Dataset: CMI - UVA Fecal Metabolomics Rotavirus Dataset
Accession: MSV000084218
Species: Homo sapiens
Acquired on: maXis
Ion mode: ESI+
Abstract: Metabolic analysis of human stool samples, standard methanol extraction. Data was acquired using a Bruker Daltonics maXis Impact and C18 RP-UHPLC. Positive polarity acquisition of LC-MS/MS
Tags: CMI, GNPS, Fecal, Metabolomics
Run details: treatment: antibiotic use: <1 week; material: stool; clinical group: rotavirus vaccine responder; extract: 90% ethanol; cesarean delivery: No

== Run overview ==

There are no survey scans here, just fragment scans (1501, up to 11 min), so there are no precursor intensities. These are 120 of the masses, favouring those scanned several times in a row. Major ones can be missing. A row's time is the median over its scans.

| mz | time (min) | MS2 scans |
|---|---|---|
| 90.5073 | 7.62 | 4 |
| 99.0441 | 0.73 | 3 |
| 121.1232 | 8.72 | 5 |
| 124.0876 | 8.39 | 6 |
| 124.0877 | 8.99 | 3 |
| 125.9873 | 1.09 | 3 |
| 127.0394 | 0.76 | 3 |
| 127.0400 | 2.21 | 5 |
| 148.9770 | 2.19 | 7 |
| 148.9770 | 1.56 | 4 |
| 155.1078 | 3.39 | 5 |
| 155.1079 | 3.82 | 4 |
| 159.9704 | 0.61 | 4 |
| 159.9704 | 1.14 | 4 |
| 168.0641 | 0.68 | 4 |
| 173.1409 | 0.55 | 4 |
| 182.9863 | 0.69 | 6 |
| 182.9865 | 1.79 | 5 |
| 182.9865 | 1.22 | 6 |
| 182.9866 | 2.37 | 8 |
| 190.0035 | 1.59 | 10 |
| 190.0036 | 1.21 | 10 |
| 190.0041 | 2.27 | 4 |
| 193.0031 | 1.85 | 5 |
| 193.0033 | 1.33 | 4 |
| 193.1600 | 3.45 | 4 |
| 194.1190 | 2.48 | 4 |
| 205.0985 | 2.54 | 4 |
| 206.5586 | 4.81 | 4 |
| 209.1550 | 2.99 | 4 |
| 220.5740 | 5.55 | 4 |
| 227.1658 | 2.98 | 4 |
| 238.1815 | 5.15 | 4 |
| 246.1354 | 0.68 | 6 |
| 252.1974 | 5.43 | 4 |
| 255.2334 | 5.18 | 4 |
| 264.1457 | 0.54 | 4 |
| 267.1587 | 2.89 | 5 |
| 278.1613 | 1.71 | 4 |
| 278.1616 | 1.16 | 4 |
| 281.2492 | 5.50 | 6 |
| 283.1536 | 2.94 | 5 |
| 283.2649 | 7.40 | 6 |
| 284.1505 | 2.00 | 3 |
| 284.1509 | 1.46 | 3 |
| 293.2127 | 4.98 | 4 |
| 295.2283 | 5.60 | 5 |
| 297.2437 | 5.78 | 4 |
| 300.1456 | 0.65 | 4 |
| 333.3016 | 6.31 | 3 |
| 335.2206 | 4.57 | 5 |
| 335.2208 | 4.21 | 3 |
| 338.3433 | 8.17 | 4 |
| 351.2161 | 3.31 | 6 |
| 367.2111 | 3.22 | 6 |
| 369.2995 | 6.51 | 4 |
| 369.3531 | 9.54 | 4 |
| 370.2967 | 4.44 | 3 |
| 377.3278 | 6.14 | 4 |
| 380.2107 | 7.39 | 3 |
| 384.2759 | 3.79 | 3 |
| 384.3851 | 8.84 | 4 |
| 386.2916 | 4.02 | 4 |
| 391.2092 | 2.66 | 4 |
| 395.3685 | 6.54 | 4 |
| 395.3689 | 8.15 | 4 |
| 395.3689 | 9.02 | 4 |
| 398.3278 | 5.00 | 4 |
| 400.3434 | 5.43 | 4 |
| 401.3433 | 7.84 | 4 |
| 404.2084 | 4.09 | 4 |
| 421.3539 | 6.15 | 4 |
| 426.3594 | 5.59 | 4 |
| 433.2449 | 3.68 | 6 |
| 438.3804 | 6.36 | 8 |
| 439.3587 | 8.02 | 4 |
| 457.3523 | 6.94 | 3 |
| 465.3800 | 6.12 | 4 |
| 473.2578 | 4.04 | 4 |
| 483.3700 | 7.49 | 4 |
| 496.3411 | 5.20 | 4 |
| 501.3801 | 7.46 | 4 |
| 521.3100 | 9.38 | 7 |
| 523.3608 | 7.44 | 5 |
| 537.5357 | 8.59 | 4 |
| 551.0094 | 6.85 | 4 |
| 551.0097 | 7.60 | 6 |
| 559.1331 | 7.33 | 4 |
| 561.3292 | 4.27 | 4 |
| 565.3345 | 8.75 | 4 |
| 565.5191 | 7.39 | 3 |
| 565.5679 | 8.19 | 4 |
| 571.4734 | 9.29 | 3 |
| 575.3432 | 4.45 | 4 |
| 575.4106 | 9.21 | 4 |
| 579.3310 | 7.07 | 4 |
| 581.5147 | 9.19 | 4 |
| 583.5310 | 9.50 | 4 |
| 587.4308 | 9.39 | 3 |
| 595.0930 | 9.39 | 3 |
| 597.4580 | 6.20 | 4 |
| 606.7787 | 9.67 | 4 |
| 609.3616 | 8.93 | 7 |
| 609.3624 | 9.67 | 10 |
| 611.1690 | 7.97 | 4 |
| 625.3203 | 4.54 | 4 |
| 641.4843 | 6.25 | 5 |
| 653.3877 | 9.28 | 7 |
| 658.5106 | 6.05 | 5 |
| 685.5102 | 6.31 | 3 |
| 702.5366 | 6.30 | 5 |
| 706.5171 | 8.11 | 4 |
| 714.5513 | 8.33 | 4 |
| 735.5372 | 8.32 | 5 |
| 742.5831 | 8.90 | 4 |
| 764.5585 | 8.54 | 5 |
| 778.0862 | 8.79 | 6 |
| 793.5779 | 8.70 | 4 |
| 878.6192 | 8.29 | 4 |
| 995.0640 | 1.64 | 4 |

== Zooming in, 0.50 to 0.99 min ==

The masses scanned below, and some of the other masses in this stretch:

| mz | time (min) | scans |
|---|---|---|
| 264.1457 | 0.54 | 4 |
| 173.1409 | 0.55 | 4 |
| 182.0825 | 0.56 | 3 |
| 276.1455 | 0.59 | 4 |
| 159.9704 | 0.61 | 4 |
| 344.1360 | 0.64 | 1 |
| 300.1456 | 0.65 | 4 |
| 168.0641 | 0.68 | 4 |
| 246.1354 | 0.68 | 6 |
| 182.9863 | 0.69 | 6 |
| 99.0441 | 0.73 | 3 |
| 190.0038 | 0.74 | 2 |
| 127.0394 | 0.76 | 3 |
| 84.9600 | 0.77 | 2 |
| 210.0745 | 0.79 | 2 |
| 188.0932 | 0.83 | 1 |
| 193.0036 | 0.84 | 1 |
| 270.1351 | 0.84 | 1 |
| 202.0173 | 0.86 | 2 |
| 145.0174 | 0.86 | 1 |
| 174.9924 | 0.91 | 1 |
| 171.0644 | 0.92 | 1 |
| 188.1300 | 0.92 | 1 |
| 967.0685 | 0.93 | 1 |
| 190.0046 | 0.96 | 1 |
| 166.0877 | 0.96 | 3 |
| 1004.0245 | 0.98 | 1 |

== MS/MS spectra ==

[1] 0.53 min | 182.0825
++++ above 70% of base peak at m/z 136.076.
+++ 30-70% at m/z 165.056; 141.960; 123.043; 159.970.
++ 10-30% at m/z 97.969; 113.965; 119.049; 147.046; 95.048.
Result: Losses from the precursor: NH3 to 165.056, H2O + NH3 to 147.046, CH2O2 to 136.076. Composition C9H12NO3+; not identified further. A better scan would help confirm this.

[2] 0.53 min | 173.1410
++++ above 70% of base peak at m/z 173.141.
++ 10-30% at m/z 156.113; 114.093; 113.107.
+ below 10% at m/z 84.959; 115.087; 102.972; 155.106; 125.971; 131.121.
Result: C7H17N4O+; most likely C7H16N4O as [M+H]+. No structure assigned. A better scan would help confirm this. Confidence 0.89.
Possible structures for C7H16N4O [M+H]+ (probability):
  17% Acetylagmatine, CC(=O)NCCCCNC(=N)N
  83% none of these

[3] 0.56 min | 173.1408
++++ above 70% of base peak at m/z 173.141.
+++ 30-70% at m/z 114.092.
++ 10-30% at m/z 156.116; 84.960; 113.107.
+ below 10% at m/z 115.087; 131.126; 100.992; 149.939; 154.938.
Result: Losses from the precursor: NH3 to 156.116. C7H17N4O+; most likely C7H16N4O as [M+H]+. No structure assigned.

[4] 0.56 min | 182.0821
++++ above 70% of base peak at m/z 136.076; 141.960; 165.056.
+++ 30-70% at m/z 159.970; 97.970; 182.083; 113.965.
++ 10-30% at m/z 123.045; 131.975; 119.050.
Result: Losses from the precursor: NH3 to 165.056. Tyrosine, NC(Cc1ccc(O)cc1)C(=O)O; C9H11NO3, [M+H]+. No standard was run.

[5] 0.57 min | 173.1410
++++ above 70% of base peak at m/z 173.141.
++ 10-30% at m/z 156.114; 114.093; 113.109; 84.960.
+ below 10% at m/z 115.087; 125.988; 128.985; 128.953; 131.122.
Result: Losses from the precursor: NH3 to 156.114. Ion formula probably C7H17N4O+. Confidence 0.61.
Possible structures for C7H16N4O [M+H]+ (probability):
  14% Acetylagmatine, CC(=O)NCCCCNC(=N)N
  86% none of these

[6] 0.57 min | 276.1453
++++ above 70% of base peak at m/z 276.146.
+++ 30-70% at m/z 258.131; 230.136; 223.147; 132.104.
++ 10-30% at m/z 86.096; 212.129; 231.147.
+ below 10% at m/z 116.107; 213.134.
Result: Losses from the precursor: CH2O2 + H2O to 212.129. Composition C12H22NO6+; not identified further. A better scan would help confirm this.

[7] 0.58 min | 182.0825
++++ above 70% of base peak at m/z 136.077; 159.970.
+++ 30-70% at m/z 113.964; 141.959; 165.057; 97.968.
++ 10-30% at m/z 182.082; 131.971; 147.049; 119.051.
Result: Losses from the precursor: NH3 to 165.057, CH2O2 to 136.077. Likely Tyrosine, NC(Cc1ccc(O)cc1)C(=O)O (C9H11NO3, [M+H]+). Much of the strong signal is not assigned to this ion.

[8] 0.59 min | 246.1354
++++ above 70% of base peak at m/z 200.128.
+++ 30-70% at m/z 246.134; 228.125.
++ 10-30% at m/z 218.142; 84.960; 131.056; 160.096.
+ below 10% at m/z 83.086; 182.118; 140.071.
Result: Losses from the precursor: H2O to 228.125. Ion formula probably C11H20NO5+. Confidence 0.61.

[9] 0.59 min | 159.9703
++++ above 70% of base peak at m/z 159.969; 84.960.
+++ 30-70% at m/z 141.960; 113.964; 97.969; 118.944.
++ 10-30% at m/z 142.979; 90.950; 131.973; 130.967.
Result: Reads as inorganic or metal-containing ion. Confidence 0.65.

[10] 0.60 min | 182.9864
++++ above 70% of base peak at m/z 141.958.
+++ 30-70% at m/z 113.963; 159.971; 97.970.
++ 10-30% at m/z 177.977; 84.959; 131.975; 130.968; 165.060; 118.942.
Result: Reads as inorganic or metal-containing ion. Confidence 0.80.

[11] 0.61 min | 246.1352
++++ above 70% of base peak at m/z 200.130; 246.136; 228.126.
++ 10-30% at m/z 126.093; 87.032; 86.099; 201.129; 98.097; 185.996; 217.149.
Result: Losses from the precursor: H2O to 228.126, CH2O2 to 200.130. Ion formula probably C11H20NO5+. Confidence 0.83. Likely class: Carboxylic acids and derivatives.

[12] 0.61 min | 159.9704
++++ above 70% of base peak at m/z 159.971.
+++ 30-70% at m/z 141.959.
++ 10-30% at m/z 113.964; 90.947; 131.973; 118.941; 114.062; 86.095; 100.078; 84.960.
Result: Losses from the precursor: H2O to 141.959, CH2O2 to 113.964. Ion formula probably C4H2NO4S+.

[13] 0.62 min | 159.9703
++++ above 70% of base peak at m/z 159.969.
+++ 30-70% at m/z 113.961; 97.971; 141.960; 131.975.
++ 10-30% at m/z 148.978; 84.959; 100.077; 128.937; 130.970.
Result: Losses from the precursor: H2O to 141.960, CO to 131.975.

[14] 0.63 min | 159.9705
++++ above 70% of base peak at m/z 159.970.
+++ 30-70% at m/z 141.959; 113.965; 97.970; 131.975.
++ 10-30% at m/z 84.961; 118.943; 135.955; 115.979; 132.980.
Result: Reads as inorganic or metal-containing ion. Confidence 0.80.

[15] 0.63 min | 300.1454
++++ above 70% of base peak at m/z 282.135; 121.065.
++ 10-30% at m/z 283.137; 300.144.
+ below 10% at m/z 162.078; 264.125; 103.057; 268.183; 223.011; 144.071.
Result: Losses from the precursor: H2O to 282.135. C14H22NO6+; most likely C14H21NO6 as [M+H]+. No structure assigned. A better scan would help confirm this. Confidence 0.74.

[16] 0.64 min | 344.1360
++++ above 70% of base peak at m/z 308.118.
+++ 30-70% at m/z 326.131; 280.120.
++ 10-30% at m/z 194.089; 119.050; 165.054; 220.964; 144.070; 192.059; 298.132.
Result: Losses from the precursor: CH2O2 to 298.132, CH2O2 + H2O to 280.120. Ion formula probably C15H22NO8+.

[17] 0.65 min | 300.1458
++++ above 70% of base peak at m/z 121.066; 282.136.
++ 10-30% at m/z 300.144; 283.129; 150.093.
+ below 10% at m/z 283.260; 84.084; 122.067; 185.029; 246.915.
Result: Losses from the precursor: H2O to 282.136. C14H22NO6+; most likely C14H21NO6 as [M+H]+. No structure assigned. A better scan would help confirm this. Confidence 0.73.

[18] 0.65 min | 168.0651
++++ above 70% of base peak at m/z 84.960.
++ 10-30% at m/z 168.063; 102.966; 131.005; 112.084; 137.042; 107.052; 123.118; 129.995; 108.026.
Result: Unassigned.

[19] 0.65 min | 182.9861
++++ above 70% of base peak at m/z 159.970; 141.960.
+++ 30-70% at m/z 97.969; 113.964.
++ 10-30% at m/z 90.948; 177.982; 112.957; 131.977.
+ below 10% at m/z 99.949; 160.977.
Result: Reads as inorganic or metal-containing ion. Confidence 0.80.

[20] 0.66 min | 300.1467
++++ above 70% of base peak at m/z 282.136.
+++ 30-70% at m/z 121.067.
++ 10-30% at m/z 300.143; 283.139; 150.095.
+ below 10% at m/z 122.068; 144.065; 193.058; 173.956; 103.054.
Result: C14H22NO6+; most likely C14H21NO6 as [M+H]+. No structure assigned. A better scan would help confirm this. Confidence 0.73.

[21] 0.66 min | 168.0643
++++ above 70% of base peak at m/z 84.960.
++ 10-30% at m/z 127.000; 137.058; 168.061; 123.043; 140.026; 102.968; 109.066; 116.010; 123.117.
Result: Losses from the precursor: CH3NO to 123.043. Ion formula probably C6H11NNaO3+. This ion alone may not settle the call. Much of the strong signal is not assigned to this ion.

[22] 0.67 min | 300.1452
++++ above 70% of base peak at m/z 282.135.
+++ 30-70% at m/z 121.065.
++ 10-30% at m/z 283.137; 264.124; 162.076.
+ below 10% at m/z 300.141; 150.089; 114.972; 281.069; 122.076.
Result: C14H22NO6+; most likely C14H21NO6 as [M+H]+. No structure assigned. Confidence 0.95.
Possible structures for C14H21NO6 [M+H]+ (probability):
  6% Oc1ccc(CCNCC2(O)OCC(O)C(O)C2O)cc1 (in silico)
  5% OCC1OC(O)(CNCCc2ccc(O)cc2)C(O)C1O (in silico)
  89% none of these

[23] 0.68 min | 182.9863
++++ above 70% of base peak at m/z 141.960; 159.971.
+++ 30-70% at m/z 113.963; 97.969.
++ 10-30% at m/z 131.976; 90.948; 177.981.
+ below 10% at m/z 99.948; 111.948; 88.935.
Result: Reads as inorganic or metal-containing ion. Confidence 0.80.

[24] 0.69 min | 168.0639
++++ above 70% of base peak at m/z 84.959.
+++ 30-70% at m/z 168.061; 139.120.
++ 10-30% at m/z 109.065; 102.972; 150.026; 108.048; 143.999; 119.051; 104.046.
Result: Composition C6H11NNaO3+; not identified further. This ion alone may not settle the call. Much of the strong signal is not assigned to this ion.

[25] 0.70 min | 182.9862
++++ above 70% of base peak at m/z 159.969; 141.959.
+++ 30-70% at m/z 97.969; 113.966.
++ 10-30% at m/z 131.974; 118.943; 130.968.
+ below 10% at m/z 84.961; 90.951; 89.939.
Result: Reads as inorganic or metal-containing ion. Confidence 0.80.

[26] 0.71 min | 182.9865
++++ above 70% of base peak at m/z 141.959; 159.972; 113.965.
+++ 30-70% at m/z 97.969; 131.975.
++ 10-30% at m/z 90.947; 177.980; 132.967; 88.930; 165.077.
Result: Reads as inorganic or metal-containing ion. Confidence 0.80.

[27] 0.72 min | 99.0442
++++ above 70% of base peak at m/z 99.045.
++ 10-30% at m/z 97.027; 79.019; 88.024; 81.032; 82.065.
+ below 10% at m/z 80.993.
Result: C5H7O2+; most likely C5H6O2 as [M+H]+. No structure assigned.

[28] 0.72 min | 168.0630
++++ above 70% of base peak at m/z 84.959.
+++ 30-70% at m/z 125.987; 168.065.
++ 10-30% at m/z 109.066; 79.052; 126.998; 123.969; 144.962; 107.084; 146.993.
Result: Ion formula probably C6H11NNaO3+. This ion alone may not settle the call. Much of the strong signal is not assigned to this ion.

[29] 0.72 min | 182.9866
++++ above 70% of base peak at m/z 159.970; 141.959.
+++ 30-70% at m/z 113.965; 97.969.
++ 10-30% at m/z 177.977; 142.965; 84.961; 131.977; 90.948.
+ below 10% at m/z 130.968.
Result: Reads as inorganic or metal-containing ion. Confidence 0.80.

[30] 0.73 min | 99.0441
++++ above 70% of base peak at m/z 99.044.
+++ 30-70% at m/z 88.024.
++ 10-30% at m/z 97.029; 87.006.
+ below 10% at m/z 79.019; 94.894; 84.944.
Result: Ion formula probably C5H7O2+.

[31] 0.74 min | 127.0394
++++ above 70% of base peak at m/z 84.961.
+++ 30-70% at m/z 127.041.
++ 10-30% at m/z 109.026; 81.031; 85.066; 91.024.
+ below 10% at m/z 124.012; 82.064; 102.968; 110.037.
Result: Composition C6H7O3+; not identified further. A better scan would help confirm this. Much of the strong signal is not assigned to this ion.

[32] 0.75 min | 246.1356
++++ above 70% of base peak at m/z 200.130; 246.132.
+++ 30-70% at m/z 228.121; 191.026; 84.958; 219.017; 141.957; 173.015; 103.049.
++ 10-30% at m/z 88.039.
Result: Losses from the precursor: CH2O2 to 200.130. By mass alone: 88.039 C3H6NO2+.

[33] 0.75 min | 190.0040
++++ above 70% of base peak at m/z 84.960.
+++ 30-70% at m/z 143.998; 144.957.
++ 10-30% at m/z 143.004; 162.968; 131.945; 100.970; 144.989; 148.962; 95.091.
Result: Reads as inorganic or metal-containing ion. A better scan would help confirm this. Confidence 0.74.

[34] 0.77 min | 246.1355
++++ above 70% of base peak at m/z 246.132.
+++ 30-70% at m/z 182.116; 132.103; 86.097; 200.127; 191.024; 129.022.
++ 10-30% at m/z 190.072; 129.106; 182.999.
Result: By mass alone: 132.103 C6H14NO2+, 86.097 C5H12N+.

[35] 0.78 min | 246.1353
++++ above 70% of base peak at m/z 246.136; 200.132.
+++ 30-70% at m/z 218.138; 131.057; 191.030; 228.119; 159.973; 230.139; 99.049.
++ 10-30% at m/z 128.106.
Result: Ion formula probably C11H20NO5+. A better scan would help confirm this. Much of the strong signal is not assigned to this ion.

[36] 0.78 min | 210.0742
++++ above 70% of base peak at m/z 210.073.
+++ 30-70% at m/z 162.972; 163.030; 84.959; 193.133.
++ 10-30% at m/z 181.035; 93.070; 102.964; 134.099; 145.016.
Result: Unassigned.

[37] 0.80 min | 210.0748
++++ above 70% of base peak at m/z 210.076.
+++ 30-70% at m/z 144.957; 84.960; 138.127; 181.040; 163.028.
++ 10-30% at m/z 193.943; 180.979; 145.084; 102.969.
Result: Unknown.

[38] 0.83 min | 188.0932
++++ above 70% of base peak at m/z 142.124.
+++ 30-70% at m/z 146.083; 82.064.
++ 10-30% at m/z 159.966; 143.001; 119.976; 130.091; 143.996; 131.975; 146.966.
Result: Losses from the precursor: C2H2O to 146.083. Composition C8H14NO4+; not identified further. A better scan would help confirm this. Much of the strong signal is not assigned to this ion.

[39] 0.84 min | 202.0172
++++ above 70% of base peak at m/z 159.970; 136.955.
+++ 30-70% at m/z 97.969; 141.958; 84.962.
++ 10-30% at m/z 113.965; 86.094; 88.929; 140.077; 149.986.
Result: Reads as inorganic or metal-containing ion. Confidence 0.65.

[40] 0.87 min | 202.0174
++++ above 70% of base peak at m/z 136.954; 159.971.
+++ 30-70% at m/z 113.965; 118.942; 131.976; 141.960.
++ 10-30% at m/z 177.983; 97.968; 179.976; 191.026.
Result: Reads as inorganic or metal-containing ion. Confidence 0.65.

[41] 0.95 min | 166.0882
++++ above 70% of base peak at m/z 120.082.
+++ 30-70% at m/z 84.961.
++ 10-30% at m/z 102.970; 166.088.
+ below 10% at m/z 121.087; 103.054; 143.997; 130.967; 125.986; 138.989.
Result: Losses from the precursor: CH2O2 to 120.082. By mass alone: 120.082 C8H10N+.

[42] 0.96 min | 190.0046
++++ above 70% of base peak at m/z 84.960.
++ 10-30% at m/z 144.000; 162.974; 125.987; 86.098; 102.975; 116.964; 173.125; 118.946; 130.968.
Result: Losses from the precursor: CH2O2 to 144.000.

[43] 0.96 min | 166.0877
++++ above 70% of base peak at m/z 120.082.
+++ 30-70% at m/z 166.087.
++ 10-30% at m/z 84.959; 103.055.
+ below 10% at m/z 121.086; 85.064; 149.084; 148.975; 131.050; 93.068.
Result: Losses from the precursor: CH2O2 to 120.082. Likely Phenylalanine, NC(Cc1ccccc1)C(=O)O (C9H11NO2, [M+H]+). A better scan would help confirm this. Confidence 0.74.
Possible structures for C9H11NO2 [M+H]+ (probability):
  74% Phenylalanine, NC(Cc1ccccc1)C(=O)O
  26% none of these

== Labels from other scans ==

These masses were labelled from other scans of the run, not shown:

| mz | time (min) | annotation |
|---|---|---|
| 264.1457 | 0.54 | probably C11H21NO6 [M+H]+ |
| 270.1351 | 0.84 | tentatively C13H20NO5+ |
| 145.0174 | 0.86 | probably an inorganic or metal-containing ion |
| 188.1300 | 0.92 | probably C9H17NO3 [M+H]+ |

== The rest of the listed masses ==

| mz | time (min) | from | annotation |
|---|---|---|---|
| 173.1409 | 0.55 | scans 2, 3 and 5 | probably C7H16N4O [M+H]+ |
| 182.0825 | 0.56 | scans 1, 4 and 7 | likely Tyrosine, C9H11NO3 [M+H]+ |
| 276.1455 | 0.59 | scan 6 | probably C12H22NO6+ |
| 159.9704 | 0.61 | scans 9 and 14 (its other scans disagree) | probably an inorganic or metal-containing ion |
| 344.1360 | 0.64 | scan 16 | tentatively C15H22NO8+ |
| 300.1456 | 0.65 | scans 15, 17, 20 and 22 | probably C14H21NO6 [M+H]+ |
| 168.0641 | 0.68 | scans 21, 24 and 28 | tentatively C6H11NNaO3+ (the spectrum may be mixed) |
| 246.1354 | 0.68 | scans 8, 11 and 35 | tentatively C11H20NO5+ |
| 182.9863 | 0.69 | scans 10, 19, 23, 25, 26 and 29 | probably an inorganic or metal-containing ion |
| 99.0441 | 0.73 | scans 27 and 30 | probably C5H6O2 [M+H]+ |
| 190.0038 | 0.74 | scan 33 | probably an inorganic or metal-containing ion |
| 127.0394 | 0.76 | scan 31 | probably C6H7O3+ (the spectrum may be mixed) |
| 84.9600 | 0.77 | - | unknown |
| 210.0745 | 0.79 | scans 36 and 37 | unknown |
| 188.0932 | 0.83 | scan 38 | probably C8H14NO4+ (the spectrum may be mixed) |
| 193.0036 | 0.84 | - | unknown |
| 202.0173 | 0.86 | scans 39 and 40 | probably an inorganic or metal-containing ion |
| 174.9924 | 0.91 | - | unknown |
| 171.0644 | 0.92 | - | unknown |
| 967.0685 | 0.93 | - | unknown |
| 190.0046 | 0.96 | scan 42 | unknown |
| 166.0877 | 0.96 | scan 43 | likely Phenylalanine, C9H11NO2 [M+H]+ |
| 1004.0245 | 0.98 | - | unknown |